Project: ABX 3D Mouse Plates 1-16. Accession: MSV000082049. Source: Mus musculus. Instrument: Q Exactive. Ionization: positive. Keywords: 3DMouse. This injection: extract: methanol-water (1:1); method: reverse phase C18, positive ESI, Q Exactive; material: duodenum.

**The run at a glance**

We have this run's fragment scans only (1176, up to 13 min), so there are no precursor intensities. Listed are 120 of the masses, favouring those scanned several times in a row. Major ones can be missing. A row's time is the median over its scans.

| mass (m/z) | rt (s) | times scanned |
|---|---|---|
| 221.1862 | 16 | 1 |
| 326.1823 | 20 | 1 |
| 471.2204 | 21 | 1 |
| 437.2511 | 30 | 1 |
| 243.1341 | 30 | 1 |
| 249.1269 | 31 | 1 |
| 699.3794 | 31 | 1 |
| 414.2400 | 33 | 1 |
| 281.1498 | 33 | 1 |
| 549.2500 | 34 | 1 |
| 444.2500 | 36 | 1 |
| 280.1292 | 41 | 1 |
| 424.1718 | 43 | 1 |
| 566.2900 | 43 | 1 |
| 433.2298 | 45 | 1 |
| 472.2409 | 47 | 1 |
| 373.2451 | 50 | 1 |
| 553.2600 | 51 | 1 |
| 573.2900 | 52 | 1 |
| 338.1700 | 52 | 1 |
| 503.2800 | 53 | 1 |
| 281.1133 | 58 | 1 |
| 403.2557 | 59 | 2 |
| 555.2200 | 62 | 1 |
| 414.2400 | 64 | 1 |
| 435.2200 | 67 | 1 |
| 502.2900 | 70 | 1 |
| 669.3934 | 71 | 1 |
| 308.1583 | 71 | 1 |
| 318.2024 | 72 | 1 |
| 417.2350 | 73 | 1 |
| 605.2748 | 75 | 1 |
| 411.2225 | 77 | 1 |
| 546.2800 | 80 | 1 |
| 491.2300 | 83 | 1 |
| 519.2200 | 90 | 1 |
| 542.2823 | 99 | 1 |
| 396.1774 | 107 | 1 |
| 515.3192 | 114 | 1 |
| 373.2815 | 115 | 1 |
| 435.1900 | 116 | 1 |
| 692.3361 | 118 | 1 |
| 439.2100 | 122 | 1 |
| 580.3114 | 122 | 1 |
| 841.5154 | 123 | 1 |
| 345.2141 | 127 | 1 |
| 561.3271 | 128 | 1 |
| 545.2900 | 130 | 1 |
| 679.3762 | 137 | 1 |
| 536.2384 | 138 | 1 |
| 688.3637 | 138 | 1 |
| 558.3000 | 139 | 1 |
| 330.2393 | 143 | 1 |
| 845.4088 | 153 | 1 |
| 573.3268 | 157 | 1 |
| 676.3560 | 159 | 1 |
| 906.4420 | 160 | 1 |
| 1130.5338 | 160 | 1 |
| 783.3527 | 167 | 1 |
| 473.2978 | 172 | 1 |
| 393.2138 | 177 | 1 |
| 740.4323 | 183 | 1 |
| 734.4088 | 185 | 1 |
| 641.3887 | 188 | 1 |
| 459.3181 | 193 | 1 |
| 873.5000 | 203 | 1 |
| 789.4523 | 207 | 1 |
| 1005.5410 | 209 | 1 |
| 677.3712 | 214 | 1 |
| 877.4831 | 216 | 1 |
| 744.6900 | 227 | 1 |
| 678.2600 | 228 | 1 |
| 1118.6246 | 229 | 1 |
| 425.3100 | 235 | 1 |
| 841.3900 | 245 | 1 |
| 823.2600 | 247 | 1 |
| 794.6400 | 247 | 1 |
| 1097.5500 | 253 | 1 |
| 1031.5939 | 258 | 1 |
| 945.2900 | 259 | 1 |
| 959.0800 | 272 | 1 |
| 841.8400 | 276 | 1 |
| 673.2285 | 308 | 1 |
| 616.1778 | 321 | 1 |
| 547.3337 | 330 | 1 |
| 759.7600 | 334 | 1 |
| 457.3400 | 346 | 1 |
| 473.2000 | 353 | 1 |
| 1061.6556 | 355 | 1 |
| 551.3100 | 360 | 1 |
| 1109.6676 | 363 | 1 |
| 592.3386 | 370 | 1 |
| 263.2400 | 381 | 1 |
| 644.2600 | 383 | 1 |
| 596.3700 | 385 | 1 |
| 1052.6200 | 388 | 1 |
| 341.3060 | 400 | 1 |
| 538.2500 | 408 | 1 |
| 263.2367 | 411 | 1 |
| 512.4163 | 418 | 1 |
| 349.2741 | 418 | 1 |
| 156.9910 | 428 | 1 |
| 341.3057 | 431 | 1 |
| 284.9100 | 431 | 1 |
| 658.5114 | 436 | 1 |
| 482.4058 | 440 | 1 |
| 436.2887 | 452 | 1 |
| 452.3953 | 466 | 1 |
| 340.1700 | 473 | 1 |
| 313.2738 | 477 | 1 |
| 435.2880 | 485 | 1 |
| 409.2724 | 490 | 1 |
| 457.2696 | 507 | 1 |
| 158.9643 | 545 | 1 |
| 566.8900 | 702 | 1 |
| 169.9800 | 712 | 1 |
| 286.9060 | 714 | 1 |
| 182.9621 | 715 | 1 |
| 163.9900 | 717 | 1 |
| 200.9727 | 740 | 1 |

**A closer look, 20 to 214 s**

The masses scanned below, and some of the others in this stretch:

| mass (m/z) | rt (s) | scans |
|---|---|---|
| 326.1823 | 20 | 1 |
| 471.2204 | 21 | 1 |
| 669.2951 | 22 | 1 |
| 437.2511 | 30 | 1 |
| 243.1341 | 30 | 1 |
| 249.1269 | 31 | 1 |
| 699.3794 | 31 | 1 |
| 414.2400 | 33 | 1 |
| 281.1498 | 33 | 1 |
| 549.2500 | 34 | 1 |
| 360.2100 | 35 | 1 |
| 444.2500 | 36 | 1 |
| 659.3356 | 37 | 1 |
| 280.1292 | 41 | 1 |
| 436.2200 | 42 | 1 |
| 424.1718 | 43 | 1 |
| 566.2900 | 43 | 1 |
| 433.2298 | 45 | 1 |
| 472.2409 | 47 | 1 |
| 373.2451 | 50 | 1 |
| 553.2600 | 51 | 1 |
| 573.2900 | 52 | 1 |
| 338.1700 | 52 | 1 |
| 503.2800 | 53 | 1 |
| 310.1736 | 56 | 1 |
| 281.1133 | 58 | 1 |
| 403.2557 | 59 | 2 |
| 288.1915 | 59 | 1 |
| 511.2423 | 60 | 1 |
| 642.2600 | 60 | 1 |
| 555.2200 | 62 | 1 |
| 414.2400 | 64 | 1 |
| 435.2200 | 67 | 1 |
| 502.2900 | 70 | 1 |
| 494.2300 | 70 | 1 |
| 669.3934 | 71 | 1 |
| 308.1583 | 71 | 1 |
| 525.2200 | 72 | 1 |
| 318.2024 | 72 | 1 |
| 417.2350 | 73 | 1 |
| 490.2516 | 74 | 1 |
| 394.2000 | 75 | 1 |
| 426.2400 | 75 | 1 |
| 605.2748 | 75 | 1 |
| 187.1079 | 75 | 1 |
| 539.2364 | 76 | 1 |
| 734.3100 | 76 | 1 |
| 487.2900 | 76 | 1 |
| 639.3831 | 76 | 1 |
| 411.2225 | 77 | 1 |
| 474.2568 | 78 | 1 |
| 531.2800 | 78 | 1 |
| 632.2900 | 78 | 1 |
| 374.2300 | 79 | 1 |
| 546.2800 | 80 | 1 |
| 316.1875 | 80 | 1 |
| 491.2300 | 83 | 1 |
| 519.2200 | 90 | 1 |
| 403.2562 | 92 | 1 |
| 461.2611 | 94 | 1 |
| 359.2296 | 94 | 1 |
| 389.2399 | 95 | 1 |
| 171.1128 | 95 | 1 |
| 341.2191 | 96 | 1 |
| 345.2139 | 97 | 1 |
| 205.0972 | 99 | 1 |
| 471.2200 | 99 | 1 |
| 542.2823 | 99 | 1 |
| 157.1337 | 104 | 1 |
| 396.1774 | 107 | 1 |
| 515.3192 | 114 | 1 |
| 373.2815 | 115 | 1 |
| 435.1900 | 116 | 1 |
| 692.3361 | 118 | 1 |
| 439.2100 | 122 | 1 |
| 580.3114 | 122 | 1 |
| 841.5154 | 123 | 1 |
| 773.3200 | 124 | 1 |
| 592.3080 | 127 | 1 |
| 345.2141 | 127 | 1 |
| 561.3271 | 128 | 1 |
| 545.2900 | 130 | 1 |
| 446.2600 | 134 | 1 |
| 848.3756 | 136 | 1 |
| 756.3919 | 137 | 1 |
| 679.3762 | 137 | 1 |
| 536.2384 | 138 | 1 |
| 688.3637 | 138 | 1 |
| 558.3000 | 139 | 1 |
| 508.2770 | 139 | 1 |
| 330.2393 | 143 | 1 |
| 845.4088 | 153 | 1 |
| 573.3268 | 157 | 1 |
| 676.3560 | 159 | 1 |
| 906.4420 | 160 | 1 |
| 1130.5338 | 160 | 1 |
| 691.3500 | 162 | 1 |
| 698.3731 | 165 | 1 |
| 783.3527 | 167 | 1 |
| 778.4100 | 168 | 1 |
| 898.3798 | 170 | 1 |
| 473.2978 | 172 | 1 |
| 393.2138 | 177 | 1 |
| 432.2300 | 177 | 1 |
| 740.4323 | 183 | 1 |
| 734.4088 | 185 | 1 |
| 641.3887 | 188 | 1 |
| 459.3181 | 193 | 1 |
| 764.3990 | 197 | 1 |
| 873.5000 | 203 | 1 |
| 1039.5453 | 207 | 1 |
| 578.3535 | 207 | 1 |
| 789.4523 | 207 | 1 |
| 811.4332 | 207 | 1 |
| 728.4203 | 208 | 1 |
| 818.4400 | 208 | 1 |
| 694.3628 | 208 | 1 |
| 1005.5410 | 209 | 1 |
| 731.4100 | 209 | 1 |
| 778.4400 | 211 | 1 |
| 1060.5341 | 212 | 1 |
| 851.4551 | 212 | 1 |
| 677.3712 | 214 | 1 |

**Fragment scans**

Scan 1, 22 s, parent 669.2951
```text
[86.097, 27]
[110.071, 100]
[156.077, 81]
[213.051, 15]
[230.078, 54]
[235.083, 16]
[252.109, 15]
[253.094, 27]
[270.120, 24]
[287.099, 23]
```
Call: Likely formula C26H40N10O11 ([M+H]+, ion C26H41N10O11+). Confidence 0.98.
Fragment ions:
253.094: C10H13N4O4+
235.083: C10H11N4O3+
230.078: C8H12N3O5+
213.051: C8H9N2O5+
156.077: C6H10N3O2+
110.071: C5H8N3+
86.097: C5H12N+

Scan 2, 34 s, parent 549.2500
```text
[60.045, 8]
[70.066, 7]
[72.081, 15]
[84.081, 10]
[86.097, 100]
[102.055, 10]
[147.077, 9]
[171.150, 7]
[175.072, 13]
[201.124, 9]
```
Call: Likely formula C21H36N6O11 ([M+H]+, ion C21H37N6O11+). Confidence 0.94.
Fragment ions:
201.124: C9H17N2O3+
175.072: C6H11N2O4+
171.150: C9H19N2O+
147.077: C5H11N2O3+
102.055: C4H8NO2+
86.097: C5H12N+
84.081: C5H10N+
72.081: C4H10N+
70.066: C4H8N+
60.045: C2H6NO+

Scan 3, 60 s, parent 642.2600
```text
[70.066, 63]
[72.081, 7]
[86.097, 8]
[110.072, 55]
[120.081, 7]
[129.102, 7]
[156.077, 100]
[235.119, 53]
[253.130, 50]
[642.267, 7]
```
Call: Tentative composition C25H41N5NaO13+. This ion alone may not settle the call. Confidence 0.64.
Fragment ions:
642.267: precursor
253.130: C11H17N4O3+
235.119: C11H15N4O2+
156.077: C6H10N3O2+
120.081: C8H10N+
110.072: C5H8N3+
86.097: C5H12N+
72.081: C4H10N+
70.066: C4H8N+

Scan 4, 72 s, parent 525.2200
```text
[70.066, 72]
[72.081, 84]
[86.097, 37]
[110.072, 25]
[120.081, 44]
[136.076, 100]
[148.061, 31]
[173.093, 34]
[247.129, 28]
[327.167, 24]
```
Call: Likely formula C23H32N4O10 ([M+H]+, ion C23H33N4O10+). Confidence 0.92. Likely class: Polypeptides.
Candidates for C23H32N4O10 [M+H]+, with the chance of each:
CC(C)C(NC(=O)C(CC(=O)O)NC(=O)C(N)Cc1ccc(O)cc1)C(=O)NC(CCC(=O)O)C(=O)O (in silico): 17%
something else: 83%
Fragment ions:
327.167: C14H23N4O5+ (loss of C9H10O5)
247.129: C10H19N2O5+
173.093: C7H13N2O3+
148.061: C5H10NO4+
136.076: C8H10NO+
120.081: C8H10N+
110.072: C5H8N3+
86.097: C5H12N+
72.081: C4H10N+
70.066: C4H8N+

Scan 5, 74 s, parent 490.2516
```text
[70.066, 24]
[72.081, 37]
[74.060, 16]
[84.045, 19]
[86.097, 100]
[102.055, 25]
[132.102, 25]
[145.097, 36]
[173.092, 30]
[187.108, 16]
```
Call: Tentative composition C20H36N5O9+. This ion alone may not settle the call. Confidence 0.84.
Fragment ions:
187.108: C8H15N2O3+
173.092: C7H13N2O3+
145.097: C6H13N2O2+
132.102: C6H14NO2+
102.055: C4H8NO2+
86.097: C5H12N+
84.045: C4H6NO+
74.060: C3H8NO+
72.081: C4H10N+
70.066: C4H8N+

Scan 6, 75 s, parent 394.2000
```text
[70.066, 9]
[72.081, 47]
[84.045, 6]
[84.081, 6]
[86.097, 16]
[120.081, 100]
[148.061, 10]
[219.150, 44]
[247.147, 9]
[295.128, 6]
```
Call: Small ions: 148.061 C5H10NO4+, 120.081 C8H10N+, 86.097 C5H12N+, 84.081 C5H10N+, 84.045 C4H6NO+, 72.081 C4H10N+, 70.066 C4H8N+. Possible markers: 120.081 (phenylalanine immonium), 86.097 (leucine or isoleucine immonium). No confident formula. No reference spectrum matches.

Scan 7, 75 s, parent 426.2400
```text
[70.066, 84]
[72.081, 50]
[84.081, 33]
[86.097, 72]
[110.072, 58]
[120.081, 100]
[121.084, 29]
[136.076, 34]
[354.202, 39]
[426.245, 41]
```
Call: Small ions: 136.076 C8H10NO+, 120.081 C8H10N+, 110.072 C5H8N3+, 86.097 C5H12N+, 84.081 C5H10N+, 72.081 C4H10N+, 70.066 C4H8N+. Possible markers: 136.076 (tyrosine immonium), 120.081 (phenylalanine immonium), 110.072 (histidine immonium). Ranked ion formulas (unconfirmed): C24H32N3O4+ 0.08. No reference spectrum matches.

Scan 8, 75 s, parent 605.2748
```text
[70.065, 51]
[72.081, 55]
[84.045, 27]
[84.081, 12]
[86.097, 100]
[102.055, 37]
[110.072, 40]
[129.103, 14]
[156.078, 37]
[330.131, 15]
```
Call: Small ions: 110.072 C5H8N3+, 102.055 C4H8NO2+, 86.097 C5H12N+, 84.081 C5H10N+, 84.045 C4H6NO+, 72.081 C4H10N+, 70.065 C4H8N+. Possible markers: 110.072 (histidine immonium), 86.097 (leucine or isoleucine immonium), 84.045 (glutamate or glutamine fragment). No confident formula. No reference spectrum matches.

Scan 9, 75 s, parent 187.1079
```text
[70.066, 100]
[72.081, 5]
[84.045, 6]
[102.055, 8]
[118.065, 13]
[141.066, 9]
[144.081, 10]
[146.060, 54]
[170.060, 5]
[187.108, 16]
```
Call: [M+H]+ of C8H14N2O3; a weak lead is H-pro-ala-oh, CC(NC(=O)C1CCCN1)C(=O)O or something close to it. Confidence 0.62.
Fragment ions:
187.108: precursor
141.066: C6H9N2O2+ (loss of C2H6O)
102.055: C4H8NO2+ (loss of C4H7NO)
84.045: C4H6NO+ (loss of C4H9NO2)
72.081: C4H10N+ (loss of C4H5NO3)
70.066: C4H8N+ (loss of C4H7NO3)

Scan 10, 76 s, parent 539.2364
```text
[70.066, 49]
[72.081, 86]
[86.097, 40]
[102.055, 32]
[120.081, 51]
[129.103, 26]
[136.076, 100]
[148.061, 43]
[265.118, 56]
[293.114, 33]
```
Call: Likely formula C24H34N4O10 ([M+H]+, ion C24H35N4O10+). This scan alone may not settle the call. Confidence 0.84.
Candidates for C24H34N4O10 [M+H]+, with the chance of each:
CC(C)C(NC(=O)C(CCC(=O)O)NC(=O)C(Cc1ccc(O)cc1)NC(=O)C(N)CCC(=O)O)C(=O)O (in silico): 6%
CC(C)C(NC(=O)C(CCC(=O)O)NC(=O)C(CCC(=O)O)NC(=O)C(N)Cc1ccc(O)cc1)C(=O)O (in silico): 5%
something else: 89%
Fragment ions:
293.114: C14H17N2O5+
265.118: C13H17N2O4+
148.061: C5H10NO4+
136.076: C8H10NO+
120.081: C8H10N+
102.055: C4H8NO2+
86.097: C5H12N+
72.081: C4H10N+
70.066: C4H8N+

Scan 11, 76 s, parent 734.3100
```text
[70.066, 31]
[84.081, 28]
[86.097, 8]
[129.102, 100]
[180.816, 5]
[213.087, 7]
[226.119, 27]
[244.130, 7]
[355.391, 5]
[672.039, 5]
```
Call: Small ions: 86.097 C5H12N+, 84.081 C5H10N+, 70.066 C4H8N+. Possible markers: 84.081 (lysine or pipecolate immonium), 70.066 (proline immonium). No confident formula. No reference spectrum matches.

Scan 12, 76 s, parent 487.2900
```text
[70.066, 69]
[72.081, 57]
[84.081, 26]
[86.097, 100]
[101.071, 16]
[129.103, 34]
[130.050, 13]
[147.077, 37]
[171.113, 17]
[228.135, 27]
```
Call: Small ions: 171.113 C8H15N2O2+, 147.077 C5H11N2O3+, 130.050 C5H8NO3+, 101.071 C4H9N2O+, 86.097 C5H12N+, 84.081 C5H10N+, 72.081 C4H10N+, 70.066 C4H8N+. Possible markers: 86.097 (leucine or isoleucine immonium), 84.081 (lysine or pipecolate immonium), 70.066 (proline immonium). No confident formula. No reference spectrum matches.

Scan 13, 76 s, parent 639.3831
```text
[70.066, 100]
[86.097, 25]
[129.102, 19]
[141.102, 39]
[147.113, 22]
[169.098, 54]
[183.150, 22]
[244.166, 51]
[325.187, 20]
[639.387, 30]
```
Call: [M+H]+ of C29H50N8O8; a weak lead is CC(C)CC(NC(=O)C1CCCN1C(=O)C(C)N)C(=O)NC(CC(N)=O)C(=O)N1CCCC1C(=O)NC(CCCCN)C(=O)O or something close to it. Confidence 0.52. Likely class: Peptidomimetics.
Candidates for C29H50N8O8 [M+H]+, with the chance of each:
CC(C)CC(NC(=O)C1CCCN1C(=O)C(C)N)C(=O)NC(CC(N)=O)C(=O)N1CCCC1C(=O)NC(CCCCN)C(=O)O: 28%
something else: 72%
Fragment ions:
639.387: precursor
244.166: C11H22N3O3+
183.150: C10H19N2O+
169.098: C8H13N2O2+
147.113: C6H15N2O2+
141.102: C7H13N2O+
86.097: C5H12N+
70.066: C4H8N+

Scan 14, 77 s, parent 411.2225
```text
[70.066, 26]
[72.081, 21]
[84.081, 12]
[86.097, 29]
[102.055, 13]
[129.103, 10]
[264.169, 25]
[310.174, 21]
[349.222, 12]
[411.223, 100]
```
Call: Likely formula C17H32N4O6 ([M+Na]+, ion C17H32N4NaO6+). Confidence 0.88.
Fragment ions:
411.223: precursor
349.222: C16H30N4NaO3+ (loss of CH2O3)
310.174: C13H25N3NaO4+ (loss of C4H7NO2)
264.169: C12H23N3NaO2+ (loss of C5H9NO4)
102.055: C4H8NO2+
86.097: C5H12N+
84.081: C5H10N+
72.081: C4H10N+
70.066: C4H8N+

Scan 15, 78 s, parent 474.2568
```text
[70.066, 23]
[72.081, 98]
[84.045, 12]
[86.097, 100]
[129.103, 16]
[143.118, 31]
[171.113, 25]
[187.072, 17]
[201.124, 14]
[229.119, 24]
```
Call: Likely formula C20H35N5O8 ([M+H]+, ion C20H36N5O8+). Confidence 0.74.
Fragment ions:
229.119: C10H17N2O4+
201.124: C9H17N2O3+
187.072: C7H11N2O4+
171.113: C8H15N2O2+
143.118: C7H15N2O+
86.097: C5H12N+
84.045: C4H6NO+
72.081: C4H10N+
70.066: C4H8N+

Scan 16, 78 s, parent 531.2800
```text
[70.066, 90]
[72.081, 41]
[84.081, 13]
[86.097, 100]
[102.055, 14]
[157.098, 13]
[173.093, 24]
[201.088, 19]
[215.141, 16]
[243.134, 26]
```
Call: Small ions: 173.093 C7H13N2O3+, 157.098 C7H13N2O2+, 102.055 C4H8NO2+, 86.097 C5H12N+, 84.081 C5H10N+, 72.081 C4H10N+, 70.066 C4H8N+. Possible markers: 86.097 (leucine or isoleucine immonium), 70.066 (proline immonium). No confident formula. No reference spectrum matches.

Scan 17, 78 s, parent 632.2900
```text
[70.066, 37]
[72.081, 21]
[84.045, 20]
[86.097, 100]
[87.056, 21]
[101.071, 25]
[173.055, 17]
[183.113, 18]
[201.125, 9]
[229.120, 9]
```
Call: Small ions: 173.055 C6H9N2O4+, 101.071 C4H9N2O+, 87.056 C3H7N2O+, 86.097 C5H12N+, 84.045 C4H6NO+, 72.081 C4H10N+, 70.066 C4H8N+. Possible markers: 86.097 (leucine or isoleucine immonium), 84.045 (glutamate or glutamine fragment), 70.066 (proline immonium). No confident formula. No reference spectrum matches.

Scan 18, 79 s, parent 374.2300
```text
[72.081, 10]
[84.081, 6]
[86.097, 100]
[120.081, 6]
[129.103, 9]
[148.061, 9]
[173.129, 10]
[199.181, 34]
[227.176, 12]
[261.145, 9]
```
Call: [M+H]+ of C17H31N3O6; a weak lead is Ile-Ile-Glu, CCC(C)C(N)C(=O)NC(C(=O)NC(CCC(=O)O)C(=O)O)C(C)CC or something close to it. Confidence 0.51.
Candidates for C17H31N3O6 [M+H]+, with the chance of each:
Ile-Ile-Glu, CCC(C)C(N)C(=O)NC(C(=O)NC(CCC(=O)O)C(=O)O)C(C)CC: 16%
Leu-Leu-Glu, CC(C)CC(N)C(=O)NC(CC(C)C)C(=O)NC(CCC(=O)O)C(=O)O: 10%
Ile-Leu-Glu, CCC(C)C(N)C(=O)NC(CC(C)C)C(=O)NC(CCC(=O)O)C(=O)O: 7%
Leu-Ile-Glu, CCC(C)C(NC(=O)C(N)CC(C)C)C(=O)NC(CCC(=O)O)C(=O)O: 5%
something else: 62%
Fragment ions:
261.145: C11H21N2O5+ (loss of C6H11NO)
227.176: C12H23N2O2+ (loss of C5H9NO4)
199.181: C11H23N2O+ (loss of C6H9NO5)
173.129: C8H17N2O2+
148.061: C5H10NO4+
120.081: C8H10N+
86.097: C5H12N+
84.081: C5H10N+
72.081: C4H10N+

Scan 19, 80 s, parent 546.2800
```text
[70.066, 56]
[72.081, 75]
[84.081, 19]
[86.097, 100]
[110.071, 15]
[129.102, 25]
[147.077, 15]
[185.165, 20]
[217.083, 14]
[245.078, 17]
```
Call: Tentative composition C23H40N5O10+. The call may need more than this one scan. Confidence 0.74.
Fragment ions:
245.078: C9H13N2O6+
217.083: C8H13N2O5+
185.165: C10H21N2O+
147.077: C5H11N2O3+
110.071: C5H8N3+
86.097: C5H12N+
84.081: C5H10N+
72.081: C4H10N+
70.066: C4H8N+

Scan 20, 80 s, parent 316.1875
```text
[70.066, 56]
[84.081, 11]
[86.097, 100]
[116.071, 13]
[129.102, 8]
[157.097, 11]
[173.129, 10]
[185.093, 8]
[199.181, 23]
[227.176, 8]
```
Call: Likely formula C14H25N3O5 ([M+H]+, ion C14H26N3O5+). Confidence 0.97. Likely class: Carboxylic acids and derivatives.
Candidates for C14H25N3O5 [M+H]+, with the chance of each:
Ser-Ile-Pro, CCC(C)C(NC(=O)C(N)CO)C(=O)N1CCCC1C(=O)O: 17%
Ser-Leu-Pro, CC(C)CC(NC(=O)C(N)CO)C(=O)N1CCCC1C(=O)O: 5%
Ile-Ser-Pro, CCC(C)C(N)C(=O)NC(CO)C(=O)N1CCCC1C(=O)O: 5%
something else: 73%
Fragment ions:
227.176: C12H23N2O2+ (loss of C2H3NO3)
199.181: C11H23N2O+ (loss of C3H3NO4)
185.093: C8H13N2O3+ (loss of C6H13NO2)
173.129: C8H17N2O2+ (loss of C6H9NO3)
157.097: C7H13N2O2+ (loss of C7H13NO3)
116.071: C5H10NO2+
86.097: C5H12N+
84.081: C5H10N+
70.066: C4H8N+

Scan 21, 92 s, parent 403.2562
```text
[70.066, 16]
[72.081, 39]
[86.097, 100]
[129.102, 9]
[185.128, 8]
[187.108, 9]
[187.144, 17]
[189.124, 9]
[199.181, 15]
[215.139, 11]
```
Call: Likely formula C18H34N4O6 ([M+H]+, ion C18H35N4O6+). Confidence 0.93.
Fragment ions:
215.139: C10H19N2O3+ (loss of C8H16N2O3)
199.181: C11H23N2O+
189.124: C8H17N2O3+
187.144: C9H19N2O2+
187.108: C8H15N2O3+
185.128: C9H17N2O2+
86.097: C5H12N+
72.081: C4H10N+
70.066: C4H8N+

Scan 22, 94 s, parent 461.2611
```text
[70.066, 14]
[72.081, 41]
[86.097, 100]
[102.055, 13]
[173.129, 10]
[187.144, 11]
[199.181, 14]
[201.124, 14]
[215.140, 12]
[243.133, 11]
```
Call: Likely formula C20H36N4O8 ([M+H]+, ion C20H37N4O8+). Confidence 0.97. Likely class: Polypeptides.
Fragment ions:
243.133: C11H19N2O4+
215.140: C10H19N2O3+
201.124: C9H17N2O3+
199.181: C11H23N2O+
187.144: C9H19N2O2+
173.129: C8H17N2O2+
102.055: C4H8NO2+
86.097: C5H12N+
72.081: C4H10N+
70.066: C4H8N+

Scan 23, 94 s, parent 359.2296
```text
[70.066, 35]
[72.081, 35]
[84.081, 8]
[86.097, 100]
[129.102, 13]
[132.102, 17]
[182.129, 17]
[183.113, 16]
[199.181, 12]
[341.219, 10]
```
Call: [M+H]+ of C16H30N4O5; a weak lead is Gln-Val-Leu, CC(C)CC(NC(=O)C(NC(=O)C(N)CCC(N)=O)C(C)C)C(=O)O or something close to it. Confidence 0.51.
Candidates for C16H30N4O5 [M+H]+, with the chance of each:
Gln-Val-Leu, CC(C)CC(NC(=O)C(NC(=O)C(N)CCC(N)=O)C(C)C)C(=O)O: 18%
Gln-Val-Ile, CCC(C)C(NC(=O)C(NC(=O)C(N)CCC(N)=O)C(C)C)C(=O)O: 10%
Gln-Leu-Val, CC(C)CC(NC(=O)C(N)CCC(N)=O)C(=O)NC(C(=O)O)C(C)C: 5%
something else: 67%
Fragment ions:
341.219: C16H29N4O4+ (loss of H2O)
199.181: C11H23N2O+ (loss of C5H8N2O4)
183.113: C9H15N2O2+ (loss of C7H16N2O3)
182.129: C9H16N3O+ (loss of C7H15NO4)
132.102: C6H14NO2+
86.097: C5H12N+
84.081: C5H10N+
72.081: C4H10N+
70.066: C4H8N+

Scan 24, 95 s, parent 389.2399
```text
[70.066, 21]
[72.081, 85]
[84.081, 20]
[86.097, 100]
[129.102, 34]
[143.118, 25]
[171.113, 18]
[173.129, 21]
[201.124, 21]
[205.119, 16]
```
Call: Likely formula C17H32N4O6 ([M+H]+, ion C17H33N4O6+). Confidence 0.91. Likely class: Polypeptides.
Fragment ions:
205.119: C8H17N2O4+ (loss of C9H16N2O2)
201.124: C9H17N2O3+ (loss of C8H16N2O3)
173.129: C8H17N2O2+
171.113: C8H15N2O2+
143.118: C7H15N2O+
86.097: C5H12N+
84.081: C5H10N+
72.081: C4H10N+
70.066: C4H8N+

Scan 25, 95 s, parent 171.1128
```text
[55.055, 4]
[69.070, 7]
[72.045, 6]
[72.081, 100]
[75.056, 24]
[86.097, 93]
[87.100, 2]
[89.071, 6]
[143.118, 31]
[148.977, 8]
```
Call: Composition C8H15N2O2+; not identified further. Confidence 1.00.
Fragment ions:
143.118: C7H15N2O+ (loss of CO)
89.071: C3H9N2O+ (loss of C5H6O)
86.097: C5H12N+ (loss of C3H3NO2)
75.056: C2H7N2O+ (loss of C6H8O)
72.081: C4H10N+ (loss of C4H5NO2)
72.045: C3H6NO+ (loss of C5H9NO)
69.070: C5H9+ (loss of C3H6N2O2)
55.055: C4H7+ (loss of C4H8N2O2)

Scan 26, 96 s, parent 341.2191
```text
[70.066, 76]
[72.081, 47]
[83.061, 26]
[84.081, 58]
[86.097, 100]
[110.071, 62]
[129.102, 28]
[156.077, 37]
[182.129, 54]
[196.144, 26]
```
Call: Comes out with scan 23, and together they fit one molecule, C16H30N4O5, as [M+H]+ there and [M+H-H2O]+ here. The ion is then C16H29N4O4+.
Fragment ions:
196.144: C10H18N3O+ (loss of C6H11NO3)
182.129: C9H16N3O+ (loss of C7H13NO3)
156.077: C6H10N3O2+ (loss of C10H19NO2)
110.071: C5H8N3+
86.097: C5H12N+
84.081: C5H10N+
83.061: C4H7N2+
72.081: C4H10N+
70.066: C4H8N+

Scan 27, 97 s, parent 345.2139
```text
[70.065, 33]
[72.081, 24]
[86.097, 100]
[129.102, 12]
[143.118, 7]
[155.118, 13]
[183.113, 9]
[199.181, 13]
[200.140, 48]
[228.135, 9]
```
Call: Likely formula C15H28N4O5 ([M+H]+, ion C15H29N4O5+). Confidence 0.93.
Fragment ions:
228.135: C10H18N3O3+ (loss of C5H11NO2)
200.140: C9H18N3O2+ (loss of C6H11NO3)
199.181: C11H23N2O+ (loss of C4H6N2O4)
183.113: C9H15N2O2+ (loss of C6H14N2O3)
155.118: C8H15N2O+ (loss of C7H14N2O4)
143.118: C7H15N2O+
86.097: C5H12N+
72.081: C4H10N+
70.065: C4H8N+

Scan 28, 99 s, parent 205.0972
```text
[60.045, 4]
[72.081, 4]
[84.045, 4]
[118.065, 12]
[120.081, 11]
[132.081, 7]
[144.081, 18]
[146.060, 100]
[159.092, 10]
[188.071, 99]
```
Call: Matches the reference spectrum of Tryptophan. Formula C11H12N2O2, ion [M+H]+, structure NC(Cc1c[nH]c2ccccc12)C(=O)O. Alternative with the same formula: O=C(O)CNCc1c[nH]c2ccccc12. Compound class: Organoheterocyclic compounds > Indoles and derivatives.
Fragment ions:
188.071: C11H10NO2+ (loss of NH3)
159.092: C10H11N2+ (loss of CH2O2)
146.060: C9H8NO+ (loss of C2H5NO)
144.081: C10H10N+ (loss of CH3NO2)
132.081: C9H10N+ (loss of C2H3NO2)
118.065: C8H8N+ (loss of C3H5NO2)

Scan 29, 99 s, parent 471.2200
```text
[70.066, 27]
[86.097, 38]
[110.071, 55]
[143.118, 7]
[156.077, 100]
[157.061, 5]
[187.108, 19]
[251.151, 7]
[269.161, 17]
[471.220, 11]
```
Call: Likely formula C19H30N6O8 ([M+H]+, ion C19H31N6O8+). Confidence 0.92. Likely class: Polypeptides.
Candidates for C19H30N6O8 [M+H]+, with the chance of each:
CC(C)CC(NC(=O)C(CC(=O)O)NC(=O)C(N)CO)C(=O)NC(Cc1cnc[nH]1)C(=O)O (in silico): 5%
CCC(C)C(NC(=O)C(CC(=O)O)NC(=O)C(N)CO)C(=O)NC(Cc1cnc[nH]1)C(=O)O (in silico): 5%
something else: 90%
Fragment ions:
471.220: precursor
251.151: C12H19N4O2+
187.108: C8H15N2O3+
157.061: C6H9N2O3+
156.077: C6H10N3O2+
143.118: C7H15N2O+
110.071: C5H8N3+
86.097: C5H12N+
70.066: C4H8N+

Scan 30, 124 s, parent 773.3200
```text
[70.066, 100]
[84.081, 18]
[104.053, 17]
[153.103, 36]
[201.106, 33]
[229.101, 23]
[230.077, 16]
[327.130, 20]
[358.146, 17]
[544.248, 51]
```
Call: Small ions: 153.103 C8H13N2O+, 84.081 C5H10N+, 70.066 C4H8N+. Possible markers: 84.081 (lysine or pipecolate immonium), 70.066 (proline immonium). No confident formula. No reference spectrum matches.

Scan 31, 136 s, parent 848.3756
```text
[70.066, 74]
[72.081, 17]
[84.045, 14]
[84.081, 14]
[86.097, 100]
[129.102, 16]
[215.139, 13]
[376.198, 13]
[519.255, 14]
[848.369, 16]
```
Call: Likely formula C35H55N9O14 ([M+Na]+, ion C35H55N9NaO14+). This ion alone may not settle the call. Confidence 0.73.
Fragment ions:
848.369: precursor
215.139: C10H19N2O3+
86.097: C5H12N+
84.081: C5H10N+
84.045: C4H6NO+
72.081: C4H10N+
70.066: C4H8N+

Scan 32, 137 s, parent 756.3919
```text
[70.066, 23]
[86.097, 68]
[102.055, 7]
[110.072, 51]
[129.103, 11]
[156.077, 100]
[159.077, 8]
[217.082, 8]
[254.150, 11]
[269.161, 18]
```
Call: Composition C32H54N9O12+; not identified further. Confidence 0.94. Likely class: Polypeptides.
Fragment ions:
254.150: C12H20N3O3+
217.082: C8H13N2O5+
159.077: C6H11N2O3+
156.077: C6H10N3O2+
110.072: C5H8N3+
102.055: C4H8NO2+
86.097: C5H12N+
70.066: C4H8N+

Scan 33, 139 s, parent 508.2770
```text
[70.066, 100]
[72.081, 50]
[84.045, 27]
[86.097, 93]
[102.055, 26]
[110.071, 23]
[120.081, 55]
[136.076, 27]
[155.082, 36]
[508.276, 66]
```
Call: Composition C24H38N5O7+; not identified further. This ion alone may not settle the call. Confidence 0.96.
Fragment ions:
508.276: precursor
155.082: C7H11N2O2+
136.076: C8H10NO+
120.081: C8H10N+
110.071: C5H8N3+
102.055: C4H8NO2+
86.097: C5H12N+
84.045: C4H6NO+
72.081: C4H10N+
70.066: C4H8N+

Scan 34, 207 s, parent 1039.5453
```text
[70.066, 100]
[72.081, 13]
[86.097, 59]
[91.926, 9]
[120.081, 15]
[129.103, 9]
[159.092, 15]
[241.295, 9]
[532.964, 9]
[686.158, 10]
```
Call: Tentative composition C50H75N10O14+. Confidence 0.76.
Fragment ions:
159.092: C10H11N2+
120.081: C8H10N+
86.097: C5H12N+
72.081: C4H10N+
70.066: C4H8N+

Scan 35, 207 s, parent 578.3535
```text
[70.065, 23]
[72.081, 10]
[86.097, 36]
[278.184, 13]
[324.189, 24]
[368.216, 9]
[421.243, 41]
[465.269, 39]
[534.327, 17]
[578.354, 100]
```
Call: Likely formula C27H49N5O7 ([M+Na]+, ion C27H49N5NaO7+). Confidence 0.81.
Fragment ions:
578.354: precursor
534.327: C25H45N5NaO6+ (loss of C2H4O)
465.269: C21H38N4NaO6+ (loss of C6H11NO)
421.243: C19H34N4NaO5+ (loss of C8H15NO2)
368.216: C16H31N3NaO5+
86.097: C5H12N+
72.081: C4H10N+
70.065: C4H8N+

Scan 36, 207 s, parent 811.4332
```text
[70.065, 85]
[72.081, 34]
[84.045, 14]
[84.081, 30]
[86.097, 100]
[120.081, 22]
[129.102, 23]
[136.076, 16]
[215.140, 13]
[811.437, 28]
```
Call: Likely formula C38H60N8O10 ([M+Na]+, ion C38H60N8NaO10+). Confidence 0.90. Likely class: Polypeptides. This ion alone may not settle the call.
Fragment ions:
811.437: precursor
215.140: C10H19N2O3+
136.076: C8H10NO+
120.081: C8H10N+
86.097: C5H12N+
84.081: C5H10N+
84.045: C4H6NO+
72.081: C4H10N+
70.065: C4H8N+

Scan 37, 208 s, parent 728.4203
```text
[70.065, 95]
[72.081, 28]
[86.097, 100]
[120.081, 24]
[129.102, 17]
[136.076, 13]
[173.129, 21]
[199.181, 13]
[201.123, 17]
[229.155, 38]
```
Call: Tentative composition C33H58N7O11+. Confidence 0.58.
Fragment ions:
229.155: C11H21N2O3+
201.123: C9H17N2O3+
199.181: C11H23N2O+
173.129: C8H17N2O2+
136.076: C8H10NO+
120.081: C8H10N+
86.097: C5H12N+
72.081: C4H10N+
70.065: C4H8N+

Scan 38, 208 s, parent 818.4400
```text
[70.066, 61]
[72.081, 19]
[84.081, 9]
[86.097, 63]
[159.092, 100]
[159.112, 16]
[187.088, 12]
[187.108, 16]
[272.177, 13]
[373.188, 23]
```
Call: Tentative composition C38H60N9O11+. Confidence 0.53.
Fragment ions:
272.177: C16H22N3O+
187.108: C8H15N2O3+
159.092: C10H11N2+
86.097: C5H12N+
84.081: C5H10N+
72.081: C4H10N+
70.066: C4H8N+

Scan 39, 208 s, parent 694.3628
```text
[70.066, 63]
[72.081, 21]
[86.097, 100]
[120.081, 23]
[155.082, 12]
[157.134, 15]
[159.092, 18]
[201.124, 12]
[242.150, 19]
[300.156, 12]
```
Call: Small ions: 159.092 C10H11N2+, 157.134 C8H17N2O+, 155.082 C7H11N2O2+, 120.081 C8H10N+, 86.097 C5H12N+, 72.081 C4H10N+, 70.066 C4H8N+. Possible markers: 159.092 (tryptophan immonium), 120.081 (phenylalanine immonium), 86.097 (leucine or isoleucine immonium). No confident formula. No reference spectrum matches.

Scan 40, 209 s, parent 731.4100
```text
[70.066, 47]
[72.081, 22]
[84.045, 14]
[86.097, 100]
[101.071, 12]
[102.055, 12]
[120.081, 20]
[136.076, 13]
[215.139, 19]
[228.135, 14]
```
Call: Tentative composition C35H55N8O9+. This scan alone may not settle the call. Confidence 0.67.
Candidates for C35H54N8O9 [M+H]+, with the chance of each:
CC(C)CC(N)C(=O)N1CCCC1C(=O)NC(Cc1ccccc1)C(=O)NC(CC(N)=O)C(=O)NC(CCC(N)=O)C(=O)NC(CC(C)C)C(=O)O: 17%
something else: 83%
Fragment ions:
228.135: C10H18N3O3+
215.139: C10H19N2O3+
136.076: C8H10NO+
120.081: C8H10N+
102.055: C4H8NO2+
101.071: C4H9N2O+
86.097: C5H12N+
84.045: C4H6NO+
72.081: C4H10N+
70.066: C4H8N+

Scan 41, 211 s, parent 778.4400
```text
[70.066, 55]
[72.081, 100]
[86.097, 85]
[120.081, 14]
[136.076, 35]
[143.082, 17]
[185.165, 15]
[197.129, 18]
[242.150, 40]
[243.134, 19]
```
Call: Tentative composition C37H60N7O11+. Confidence 0.60.
Fragment ions:
243.134: C11H19N2O4+
242.150: C11H20N3O3+
197.129: C10H17N2O2+
185.165: C10H21N2O+
143.082: C6H11N2O2+
136.076: C8H10NO+
120.081: C8H10N+
86.097: C5H12N+
72.081: C4H10N+
70.066: C4H8N+

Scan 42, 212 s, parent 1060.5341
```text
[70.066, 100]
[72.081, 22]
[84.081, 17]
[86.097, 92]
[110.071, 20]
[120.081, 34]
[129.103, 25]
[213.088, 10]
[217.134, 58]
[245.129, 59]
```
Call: Small ions: 120.081 C8H10N+, 110.071 C5H8N3+, 86.097 C5H12N+, 84.081 C5H10N+, 72.081 C4H10N+, 70.066 C4H8N+. Possible markers: 120.081 (phenylalanine immonium), 110.071 (histidine immonium), 86.097 (leucine or isoleucine immonium). No confident formula. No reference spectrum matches.

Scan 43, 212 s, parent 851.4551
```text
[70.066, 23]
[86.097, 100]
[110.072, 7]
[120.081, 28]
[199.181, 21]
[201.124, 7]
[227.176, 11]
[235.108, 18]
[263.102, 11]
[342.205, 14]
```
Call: Small ions: 120.081 C8H10N+, 110.072 C5H8N3+, 86.097 C5H12N+, 70.066 C4H8N+. Possible markers: 120.081 (phenylalanine immonium), 86.097 (leucine or isoleucine immonium), 70.066 (proline immonium). No confident formula. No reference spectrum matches.

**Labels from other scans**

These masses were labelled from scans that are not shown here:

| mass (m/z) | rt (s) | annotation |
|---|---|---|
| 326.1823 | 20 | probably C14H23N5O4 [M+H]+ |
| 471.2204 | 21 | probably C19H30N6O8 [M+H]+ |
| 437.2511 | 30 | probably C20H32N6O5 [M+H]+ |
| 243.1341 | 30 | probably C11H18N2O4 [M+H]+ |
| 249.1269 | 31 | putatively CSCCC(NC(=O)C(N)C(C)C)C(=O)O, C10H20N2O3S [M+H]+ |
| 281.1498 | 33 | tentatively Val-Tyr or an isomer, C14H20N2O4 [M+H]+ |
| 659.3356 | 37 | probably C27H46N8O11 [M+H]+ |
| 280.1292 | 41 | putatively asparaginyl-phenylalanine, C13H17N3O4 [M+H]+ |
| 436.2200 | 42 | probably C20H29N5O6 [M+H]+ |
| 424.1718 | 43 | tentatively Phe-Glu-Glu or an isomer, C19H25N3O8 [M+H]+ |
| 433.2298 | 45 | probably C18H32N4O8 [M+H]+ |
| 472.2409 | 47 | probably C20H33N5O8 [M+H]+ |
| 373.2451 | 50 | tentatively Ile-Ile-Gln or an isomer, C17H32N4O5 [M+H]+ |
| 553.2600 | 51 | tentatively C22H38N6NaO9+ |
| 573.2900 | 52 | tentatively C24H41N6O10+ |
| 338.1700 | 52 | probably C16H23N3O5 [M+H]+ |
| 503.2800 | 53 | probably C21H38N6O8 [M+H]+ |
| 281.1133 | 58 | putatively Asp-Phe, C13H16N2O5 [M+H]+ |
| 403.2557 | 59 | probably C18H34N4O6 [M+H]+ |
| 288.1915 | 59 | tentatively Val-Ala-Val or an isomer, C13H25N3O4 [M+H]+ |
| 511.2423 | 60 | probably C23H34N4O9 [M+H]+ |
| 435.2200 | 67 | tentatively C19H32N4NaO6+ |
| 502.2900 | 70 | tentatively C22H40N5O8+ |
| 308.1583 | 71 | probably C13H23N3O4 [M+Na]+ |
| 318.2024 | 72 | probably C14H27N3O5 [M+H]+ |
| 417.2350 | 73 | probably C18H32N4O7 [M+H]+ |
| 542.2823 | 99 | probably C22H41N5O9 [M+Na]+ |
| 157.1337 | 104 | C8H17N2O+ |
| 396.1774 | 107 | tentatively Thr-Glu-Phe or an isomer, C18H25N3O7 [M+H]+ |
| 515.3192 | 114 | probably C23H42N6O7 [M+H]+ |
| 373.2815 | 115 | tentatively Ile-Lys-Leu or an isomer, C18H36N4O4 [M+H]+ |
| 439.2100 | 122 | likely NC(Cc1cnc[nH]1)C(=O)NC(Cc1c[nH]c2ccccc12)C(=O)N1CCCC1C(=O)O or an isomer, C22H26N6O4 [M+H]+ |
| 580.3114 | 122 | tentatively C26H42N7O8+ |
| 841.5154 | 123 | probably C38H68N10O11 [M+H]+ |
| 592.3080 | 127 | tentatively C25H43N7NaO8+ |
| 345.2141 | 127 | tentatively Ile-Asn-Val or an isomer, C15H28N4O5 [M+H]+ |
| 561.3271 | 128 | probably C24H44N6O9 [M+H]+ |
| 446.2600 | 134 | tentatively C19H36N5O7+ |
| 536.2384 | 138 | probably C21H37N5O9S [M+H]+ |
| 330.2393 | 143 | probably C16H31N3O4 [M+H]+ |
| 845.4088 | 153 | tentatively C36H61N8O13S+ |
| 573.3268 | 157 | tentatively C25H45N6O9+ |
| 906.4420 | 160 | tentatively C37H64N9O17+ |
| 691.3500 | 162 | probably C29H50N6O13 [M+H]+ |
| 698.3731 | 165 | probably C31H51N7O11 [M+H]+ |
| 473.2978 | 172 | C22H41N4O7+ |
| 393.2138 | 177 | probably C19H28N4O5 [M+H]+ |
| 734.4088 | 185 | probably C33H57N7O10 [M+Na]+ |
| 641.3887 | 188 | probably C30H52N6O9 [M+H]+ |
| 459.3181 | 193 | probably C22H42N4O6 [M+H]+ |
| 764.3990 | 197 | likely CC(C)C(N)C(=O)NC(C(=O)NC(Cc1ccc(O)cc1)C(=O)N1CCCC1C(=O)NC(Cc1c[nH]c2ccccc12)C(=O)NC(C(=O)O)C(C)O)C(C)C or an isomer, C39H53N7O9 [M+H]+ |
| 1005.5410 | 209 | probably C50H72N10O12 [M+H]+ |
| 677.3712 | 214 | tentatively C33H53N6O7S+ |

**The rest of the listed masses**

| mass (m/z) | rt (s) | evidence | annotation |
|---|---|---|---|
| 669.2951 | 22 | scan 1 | probably C26H40N10O11 [M+H]+ |
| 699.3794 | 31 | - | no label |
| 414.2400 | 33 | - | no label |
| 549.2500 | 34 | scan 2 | probably C21H36N6O11 [M+H]+ |
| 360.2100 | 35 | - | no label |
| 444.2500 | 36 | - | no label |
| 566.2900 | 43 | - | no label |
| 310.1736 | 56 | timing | probably [M+Na]+ of the molecule that gives 288.1915 (tentatively Val-Ala-Val or an isomer) |
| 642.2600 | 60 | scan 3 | tentatively C25H41N5NaO13+ |
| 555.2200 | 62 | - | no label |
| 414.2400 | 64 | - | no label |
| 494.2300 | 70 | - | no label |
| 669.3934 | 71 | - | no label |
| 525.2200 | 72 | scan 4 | probably C23H32N4O10 [M+H]+ |
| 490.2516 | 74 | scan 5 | tentatively C20H36N5O9+ |
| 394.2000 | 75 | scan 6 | no label |
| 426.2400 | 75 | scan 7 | no label |
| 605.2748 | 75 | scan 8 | no label |
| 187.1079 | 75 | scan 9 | tentatively H-pro-ala-oh or an isomer, C8H14N2O3 [M+H]+ |
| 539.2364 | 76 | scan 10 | probably C24H34N4O10 [M+H]+ |
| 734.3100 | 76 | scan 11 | no label |
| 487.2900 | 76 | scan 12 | no label |
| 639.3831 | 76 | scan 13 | tentatively CC(C)CC(NC(=O)C1CCCN1C(=O)C(C)N)C(=O)NC(CC(N)=O)C(=O)N1CCCC1C(=O)NC(CCCCN)C(=O)O or an isomer, C29H50N8O8 [M+H]+ |
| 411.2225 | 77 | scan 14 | probably C17H32N4O6 [M+Na]+ |
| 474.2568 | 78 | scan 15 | probably C20H35N5O8 [M+H]+ |
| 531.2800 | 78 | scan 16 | no label |
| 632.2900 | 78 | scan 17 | no label |
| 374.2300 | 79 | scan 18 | tentatively Ile-Ile-Glu or an isomer, C17H31N3O6 [M+H]+ |
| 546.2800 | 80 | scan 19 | tentatively C23H40N5O10+ |
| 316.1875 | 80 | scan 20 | probably C14H25N3O5 [M+H]+ |
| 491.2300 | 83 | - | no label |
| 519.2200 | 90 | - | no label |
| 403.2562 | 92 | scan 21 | probably C18H34N4O6 [M+H]+ |
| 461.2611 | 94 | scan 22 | probably C20H36N4O8 [M+H]+ |
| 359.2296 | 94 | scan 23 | tentatively Gln-Val-Leu or an isomer, C16H30N4O5 [M+H]+ |
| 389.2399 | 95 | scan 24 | probably C17H32N4O6 [M+H]+ |
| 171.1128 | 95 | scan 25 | C8H15N2O2+ |
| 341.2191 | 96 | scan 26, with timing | probably [M+H-H2O]+ of the molecule that gives 359.2296 (tentatively Gln-Val-Leu or an isomer) |
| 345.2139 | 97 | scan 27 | probably C15H28N4O5 [M+H]+ |
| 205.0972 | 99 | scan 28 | putatively Tryptophan or an isomer, C11H12N2O2 [M+H]+ |
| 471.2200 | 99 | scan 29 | probably C19H30N6O8 [M+H]+ |
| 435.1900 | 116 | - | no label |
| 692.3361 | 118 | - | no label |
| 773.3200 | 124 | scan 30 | no label |
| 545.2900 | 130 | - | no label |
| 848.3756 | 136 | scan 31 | probably C35H55N9O14 [M+Na]+ |
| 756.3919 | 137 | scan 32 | C32H54N9O12+ |
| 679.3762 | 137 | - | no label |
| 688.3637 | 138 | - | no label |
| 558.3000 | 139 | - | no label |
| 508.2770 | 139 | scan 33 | probably C24H38N5O7+ |
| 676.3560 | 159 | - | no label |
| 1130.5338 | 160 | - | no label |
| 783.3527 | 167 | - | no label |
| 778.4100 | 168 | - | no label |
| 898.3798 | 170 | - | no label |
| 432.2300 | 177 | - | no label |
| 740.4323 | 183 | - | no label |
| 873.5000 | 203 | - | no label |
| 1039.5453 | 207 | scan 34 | tentatively C50H75N10O14+ |
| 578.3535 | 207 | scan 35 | probably C27H49N5O7 [M+Na]+ |
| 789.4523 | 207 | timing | probably [M+H]+ of the molecule that gives 811.4332 (C38H60N8O10) |
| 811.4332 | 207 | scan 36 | probably C38H60N8O10 [M+Na]+ |
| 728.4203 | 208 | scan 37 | tentatively C33H58N7O11+ |
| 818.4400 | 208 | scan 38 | tentatively C38H60N9O11+ |
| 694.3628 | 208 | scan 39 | no label |
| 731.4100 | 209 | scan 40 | tentatively C35H55N8O9+ |
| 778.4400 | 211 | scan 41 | tentatively C37H60N7O11+ |
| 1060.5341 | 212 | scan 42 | no label |
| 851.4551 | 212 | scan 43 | no label |

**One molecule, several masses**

- At 59 s, 2 masses probably come from one molecule, tentatively Val-Ala-Val or an isomer (C13H25N3O4): 288.1915 [M+H]+ and 310.1736 [M+Na]+.
- At 94 s, 2 masses probably come from one molecule, tentatively Gln-Val-Leu or an isomer (C16H30N4O5): 359.2296 [M+H]+ and 341.2191 [M+H-H2O]+.
- At 207 s, 2 masses probably come from one molecule, C38H60N8O10: 811.4332 [M+Na]+ and 789.4523 [M+H]+.